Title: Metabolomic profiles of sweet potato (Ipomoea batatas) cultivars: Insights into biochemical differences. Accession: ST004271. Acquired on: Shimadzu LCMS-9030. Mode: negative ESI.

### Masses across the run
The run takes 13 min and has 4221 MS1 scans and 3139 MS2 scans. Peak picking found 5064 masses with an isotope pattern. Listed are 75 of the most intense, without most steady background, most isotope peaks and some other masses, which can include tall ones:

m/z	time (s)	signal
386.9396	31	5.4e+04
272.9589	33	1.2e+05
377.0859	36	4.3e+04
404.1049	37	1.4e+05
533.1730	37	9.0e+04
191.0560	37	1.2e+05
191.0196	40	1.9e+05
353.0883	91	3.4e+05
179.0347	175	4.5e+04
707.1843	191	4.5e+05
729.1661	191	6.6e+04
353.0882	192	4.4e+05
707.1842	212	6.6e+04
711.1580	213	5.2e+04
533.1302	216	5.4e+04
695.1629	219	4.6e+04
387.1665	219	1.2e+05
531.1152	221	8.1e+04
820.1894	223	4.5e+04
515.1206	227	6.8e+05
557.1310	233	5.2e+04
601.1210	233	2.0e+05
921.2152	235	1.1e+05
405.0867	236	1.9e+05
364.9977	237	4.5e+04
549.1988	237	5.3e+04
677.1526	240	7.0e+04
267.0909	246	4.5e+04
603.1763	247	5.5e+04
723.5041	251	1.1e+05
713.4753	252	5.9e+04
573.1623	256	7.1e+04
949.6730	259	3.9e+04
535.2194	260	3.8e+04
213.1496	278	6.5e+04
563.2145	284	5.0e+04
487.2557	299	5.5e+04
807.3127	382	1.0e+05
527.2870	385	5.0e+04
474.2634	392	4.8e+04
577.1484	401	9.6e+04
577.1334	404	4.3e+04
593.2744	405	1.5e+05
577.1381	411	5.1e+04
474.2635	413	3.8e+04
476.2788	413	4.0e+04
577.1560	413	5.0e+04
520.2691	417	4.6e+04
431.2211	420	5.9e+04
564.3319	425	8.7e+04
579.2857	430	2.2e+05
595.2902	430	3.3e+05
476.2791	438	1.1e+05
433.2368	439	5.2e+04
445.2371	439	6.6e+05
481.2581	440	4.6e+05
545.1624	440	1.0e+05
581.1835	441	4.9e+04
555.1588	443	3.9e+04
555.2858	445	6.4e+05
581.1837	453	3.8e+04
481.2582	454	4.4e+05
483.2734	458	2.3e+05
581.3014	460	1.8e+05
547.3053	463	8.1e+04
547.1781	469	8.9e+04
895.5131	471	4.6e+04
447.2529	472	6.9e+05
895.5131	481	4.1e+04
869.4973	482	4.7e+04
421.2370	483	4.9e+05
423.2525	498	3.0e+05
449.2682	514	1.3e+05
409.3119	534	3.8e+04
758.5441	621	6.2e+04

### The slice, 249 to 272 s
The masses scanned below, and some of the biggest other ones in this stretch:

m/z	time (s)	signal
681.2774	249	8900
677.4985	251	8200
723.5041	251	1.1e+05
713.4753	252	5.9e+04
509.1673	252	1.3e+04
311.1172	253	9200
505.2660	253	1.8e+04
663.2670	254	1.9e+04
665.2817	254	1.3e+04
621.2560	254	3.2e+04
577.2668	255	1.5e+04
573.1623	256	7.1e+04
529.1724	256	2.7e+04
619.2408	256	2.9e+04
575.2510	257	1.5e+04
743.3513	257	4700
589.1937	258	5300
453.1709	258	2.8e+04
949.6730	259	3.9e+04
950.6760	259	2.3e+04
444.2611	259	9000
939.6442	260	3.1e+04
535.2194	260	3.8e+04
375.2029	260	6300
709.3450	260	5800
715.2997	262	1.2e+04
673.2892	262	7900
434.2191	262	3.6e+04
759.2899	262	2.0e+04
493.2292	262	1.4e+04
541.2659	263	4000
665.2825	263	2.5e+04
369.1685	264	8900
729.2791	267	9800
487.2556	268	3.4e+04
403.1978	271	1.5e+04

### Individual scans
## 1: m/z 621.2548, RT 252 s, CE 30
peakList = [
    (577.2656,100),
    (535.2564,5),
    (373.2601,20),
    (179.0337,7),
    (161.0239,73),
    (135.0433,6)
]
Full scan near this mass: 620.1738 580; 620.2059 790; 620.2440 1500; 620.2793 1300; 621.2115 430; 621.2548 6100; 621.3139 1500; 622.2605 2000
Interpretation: The ion is C31H41O13-.
Annotated peaks:
- 577.2656: C30H41O11- (loss of CO2)
- 535.2564: C28H39O10- (loss of C3H2O3)
- 179.0337: C9H7O4-
- 161.0239: C9H5O3-

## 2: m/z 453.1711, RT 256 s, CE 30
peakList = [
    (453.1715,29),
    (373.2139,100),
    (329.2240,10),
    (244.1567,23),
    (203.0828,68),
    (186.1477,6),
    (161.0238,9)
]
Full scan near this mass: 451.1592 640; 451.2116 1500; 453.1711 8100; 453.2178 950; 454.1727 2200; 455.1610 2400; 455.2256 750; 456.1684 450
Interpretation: Likely formula C21H30N2O7S ([M-H]-, ion C21H29N2O7S-).
Annotated peaks:
- 453.1715: precursor
- 373.2139: C21H29N2O4- (loss of SO3)
- 329.2240: C20H29N2O2-
- 244.1567: C15H20N2O-•
- 203.0828: C11H11N2O2-
- 161.0238: C9H5O3-
Structure candidates for C21H30N2O7S [M-H]-, most likely first:
- 0.13 O=C(CCCCCCCCCOS(=O)(=O)O)NC(Cc1c[nH]c2ccccc12)C(=O)O (in silico)
- 0.05 CC(CCCCCCCC(=O)NC(Cc1c[nH]c2ccccc12)C(=O)O)OS(=O)(=O)O (in silico)
- 0.82 other

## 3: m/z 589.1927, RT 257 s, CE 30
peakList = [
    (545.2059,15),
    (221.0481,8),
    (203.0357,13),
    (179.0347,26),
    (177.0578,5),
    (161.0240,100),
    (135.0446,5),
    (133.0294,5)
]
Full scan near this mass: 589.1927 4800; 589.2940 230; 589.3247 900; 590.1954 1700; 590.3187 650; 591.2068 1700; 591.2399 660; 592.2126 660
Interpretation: Likely formula C29H34O13 ([M-H]-, ion C29H33O13-).
Annotated peaks:
- 203.0357: C11H7O4-
- 179.0347: C9H7O4-
- 161.0240: C9H5O3-
- 135.0446: C8H7O2-
- 133.0294: C8H5O2-

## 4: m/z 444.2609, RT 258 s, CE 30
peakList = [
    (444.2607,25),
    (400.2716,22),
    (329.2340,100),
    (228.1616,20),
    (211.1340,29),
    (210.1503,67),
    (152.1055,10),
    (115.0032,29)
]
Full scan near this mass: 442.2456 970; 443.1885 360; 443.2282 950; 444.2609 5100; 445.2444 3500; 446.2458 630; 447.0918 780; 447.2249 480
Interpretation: Likely formula C22H39NO8 ([M-H]-, ion C22H38NO8-). Likely class: Carboxylic acids and derivatives.
Annotated peaks:
- 444.2607: precursor
- 400.2716: C21H38NO6- (loss of CO2)
- 329.2340: C18H33O5-
- 211.1340: C12H19O3-
- 210.1503: C12H20NO2-
- 115.0032: C4H3O4-

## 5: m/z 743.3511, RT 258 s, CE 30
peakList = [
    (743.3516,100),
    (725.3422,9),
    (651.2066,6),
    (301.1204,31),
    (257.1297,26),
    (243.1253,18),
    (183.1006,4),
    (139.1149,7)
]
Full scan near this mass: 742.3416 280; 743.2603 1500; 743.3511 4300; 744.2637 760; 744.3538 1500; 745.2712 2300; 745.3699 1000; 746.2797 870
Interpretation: Formula candidates: C40H50F3N2O8-, score 0.84; C37H51N4O12-, score 0.13. If right, neutral C40H51F3N2O8, [M-H]-. If C40H50F3N2O8-: assigned ions: 725.3422 C40H48F3N2O7-, 243.1253 C9H20FO6-, 183.1006 C8H14F3O-.

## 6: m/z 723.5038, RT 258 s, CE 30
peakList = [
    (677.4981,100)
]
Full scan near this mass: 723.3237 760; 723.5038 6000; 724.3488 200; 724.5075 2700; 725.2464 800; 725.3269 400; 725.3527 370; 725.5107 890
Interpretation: Losses from the precursor: CH2O2 to 677.4981.

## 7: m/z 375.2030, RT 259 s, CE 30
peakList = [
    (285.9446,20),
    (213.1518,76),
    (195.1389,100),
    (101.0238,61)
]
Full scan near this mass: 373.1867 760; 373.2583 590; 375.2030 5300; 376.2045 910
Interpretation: The ion is C18H31O8-.
Annotated peaks:
- 195.1389: C12H19O2-
- 101.0238: C4H5O3-
Structure candidates for C18H32O8 [M-H]-, most likely first:
- 0.14 O=C(O)CCCCCCCC=CCCOC1OC(CO)C(O)C(O)C1O
- 0.86 other

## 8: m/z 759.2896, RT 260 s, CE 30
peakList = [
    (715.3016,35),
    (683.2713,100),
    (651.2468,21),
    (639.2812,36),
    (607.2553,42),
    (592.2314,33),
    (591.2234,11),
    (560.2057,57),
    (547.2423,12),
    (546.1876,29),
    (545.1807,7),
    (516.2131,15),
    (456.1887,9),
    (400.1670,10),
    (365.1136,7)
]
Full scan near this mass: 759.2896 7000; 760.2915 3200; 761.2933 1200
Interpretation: Formula candidates: C39H43N4O12-, score 0.09.

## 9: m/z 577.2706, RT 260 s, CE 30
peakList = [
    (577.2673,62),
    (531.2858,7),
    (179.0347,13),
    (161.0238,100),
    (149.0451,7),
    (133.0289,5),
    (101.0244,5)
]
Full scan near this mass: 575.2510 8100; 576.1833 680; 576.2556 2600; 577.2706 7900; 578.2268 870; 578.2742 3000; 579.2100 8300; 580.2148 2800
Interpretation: Comes out with scan 1, which has this ion among its fragments, so it may be a piece formed before the scan. Without that clue: Low-mass fragments fit 101.0244 C4H5O3-. Formula candidates: C31H40F3N2O3S-, score 0.31.

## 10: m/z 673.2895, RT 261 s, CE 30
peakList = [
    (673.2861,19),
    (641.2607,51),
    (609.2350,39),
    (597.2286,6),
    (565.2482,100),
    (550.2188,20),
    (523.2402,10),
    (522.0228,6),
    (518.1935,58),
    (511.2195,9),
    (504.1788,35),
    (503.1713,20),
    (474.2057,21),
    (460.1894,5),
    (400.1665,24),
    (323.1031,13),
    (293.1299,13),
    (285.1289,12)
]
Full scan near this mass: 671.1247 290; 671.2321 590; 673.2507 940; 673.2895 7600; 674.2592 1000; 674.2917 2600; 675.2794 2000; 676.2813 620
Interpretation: Likely formula C36H42N4O9 ([M-H]-, ion C36H41N4O9-). Likely class: Tetrapyrroles and derivatives.
Annotated peaks:
- 673.2861: precursor
- 641.2607: C35H37N4O8- (loss of CH4O)
- 609.2350: C34H33N4O7-
- 565.2482: C35H35NO6-•
- 550.2188: C29H32N3O8-
- 523.2402: C24H35N4O9-
- 511.2195: C26H31N4O7-
- 504.1788: C27H26N3O7-
- 503.1713: C29H27O8-
- 474.2057: C32H28NO3-
- 400.1665: C24H22N3O3-
- 323.1031: C18H15N2O4-
- 293.1299: C18H17N2O2-

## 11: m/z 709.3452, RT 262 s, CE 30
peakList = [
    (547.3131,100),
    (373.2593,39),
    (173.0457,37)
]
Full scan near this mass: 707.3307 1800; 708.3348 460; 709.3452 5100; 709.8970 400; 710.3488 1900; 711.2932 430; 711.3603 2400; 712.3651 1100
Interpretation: Tentative composition C36H53O14-.
Annotated peaks:
- 547.3131: C27H47O11-
- 373.2593: C20H37O6-
- 173.0457: C7H9O5-

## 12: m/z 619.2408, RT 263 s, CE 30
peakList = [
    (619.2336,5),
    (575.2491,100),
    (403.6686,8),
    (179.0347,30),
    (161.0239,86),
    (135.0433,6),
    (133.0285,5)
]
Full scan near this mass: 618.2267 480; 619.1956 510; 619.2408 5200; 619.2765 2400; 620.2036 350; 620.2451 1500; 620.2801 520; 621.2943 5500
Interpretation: Tentative composition C31H39O13-.
Annotated peaks:
- 619.2336: precursor
- 575.2491: C30H39O11- (loss of CO2)
- 179.0347: C9H7O4-
- 161.0239: C9H5O3-
- 133.0285: C8H5O2-

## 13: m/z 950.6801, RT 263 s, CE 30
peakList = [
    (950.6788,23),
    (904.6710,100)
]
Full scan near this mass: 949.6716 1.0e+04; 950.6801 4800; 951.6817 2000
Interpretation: The ion is C50H96NO15-. Likely class: Sphingolipids.
Annotated peaks:
- 950.6788: precursor
- 904.6710: C49H94NO13- (loss of CH2O2)

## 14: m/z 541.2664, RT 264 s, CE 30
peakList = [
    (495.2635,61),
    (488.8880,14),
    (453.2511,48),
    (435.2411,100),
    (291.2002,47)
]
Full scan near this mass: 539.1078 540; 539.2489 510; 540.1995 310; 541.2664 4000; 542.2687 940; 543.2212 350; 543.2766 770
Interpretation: The ion is C27H41O11-. This scan alone may not settle the call.

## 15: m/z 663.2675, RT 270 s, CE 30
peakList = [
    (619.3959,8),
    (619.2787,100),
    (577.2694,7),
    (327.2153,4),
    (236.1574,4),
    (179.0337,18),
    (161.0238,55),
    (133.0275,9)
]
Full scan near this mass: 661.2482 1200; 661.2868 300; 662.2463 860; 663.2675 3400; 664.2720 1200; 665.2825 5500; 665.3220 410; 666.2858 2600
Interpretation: Tentative composition C33H43O14-. This scan alone may not settle the call.

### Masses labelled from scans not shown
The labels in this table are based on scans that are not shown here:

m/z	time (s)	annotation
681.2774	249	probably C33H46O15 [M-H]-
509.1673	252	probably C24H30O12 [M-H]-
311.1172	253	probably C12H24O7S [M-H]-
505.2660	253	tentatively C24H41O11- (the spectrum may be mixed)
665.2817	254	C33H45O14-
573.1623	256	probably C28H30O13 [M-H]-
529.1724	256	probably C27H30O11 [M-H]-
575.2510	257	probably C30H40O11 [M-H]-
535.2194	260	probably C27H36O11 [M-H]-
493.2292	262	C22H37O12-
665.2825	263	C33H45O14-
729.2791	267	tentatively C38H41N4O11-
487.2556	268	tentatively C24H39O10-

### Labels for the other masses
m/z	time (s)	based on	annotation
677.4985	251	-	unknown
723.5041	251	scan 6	unknown
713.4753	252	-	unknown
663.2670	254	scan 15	tentatively C33H43O14-
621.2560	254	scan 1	C31H41O13-
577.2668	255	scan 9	unknown
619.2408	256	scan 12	tentatively C31H39O13-
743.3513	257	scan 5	unknown
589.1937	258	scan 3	probably C29H34O13 [M-H]-
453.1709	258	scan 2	probably C21H30N2O7S [M-H]-
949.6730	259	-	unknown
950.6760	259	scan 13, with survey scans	probably an isotope peak of 949.6730, and not the ion that its scan alone suggests
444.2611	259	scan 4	probably C22H39NO8 [M-H]-
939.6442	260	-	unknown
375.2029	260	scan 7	C18H31O8-
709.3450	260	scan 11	tentatively C36H53O14-
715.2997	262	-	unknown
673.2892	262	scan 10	probably C36H42N4O9 [M-H]-
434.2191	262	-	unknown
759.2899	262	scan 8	unknown
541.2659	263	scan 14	probably C27H41O11-
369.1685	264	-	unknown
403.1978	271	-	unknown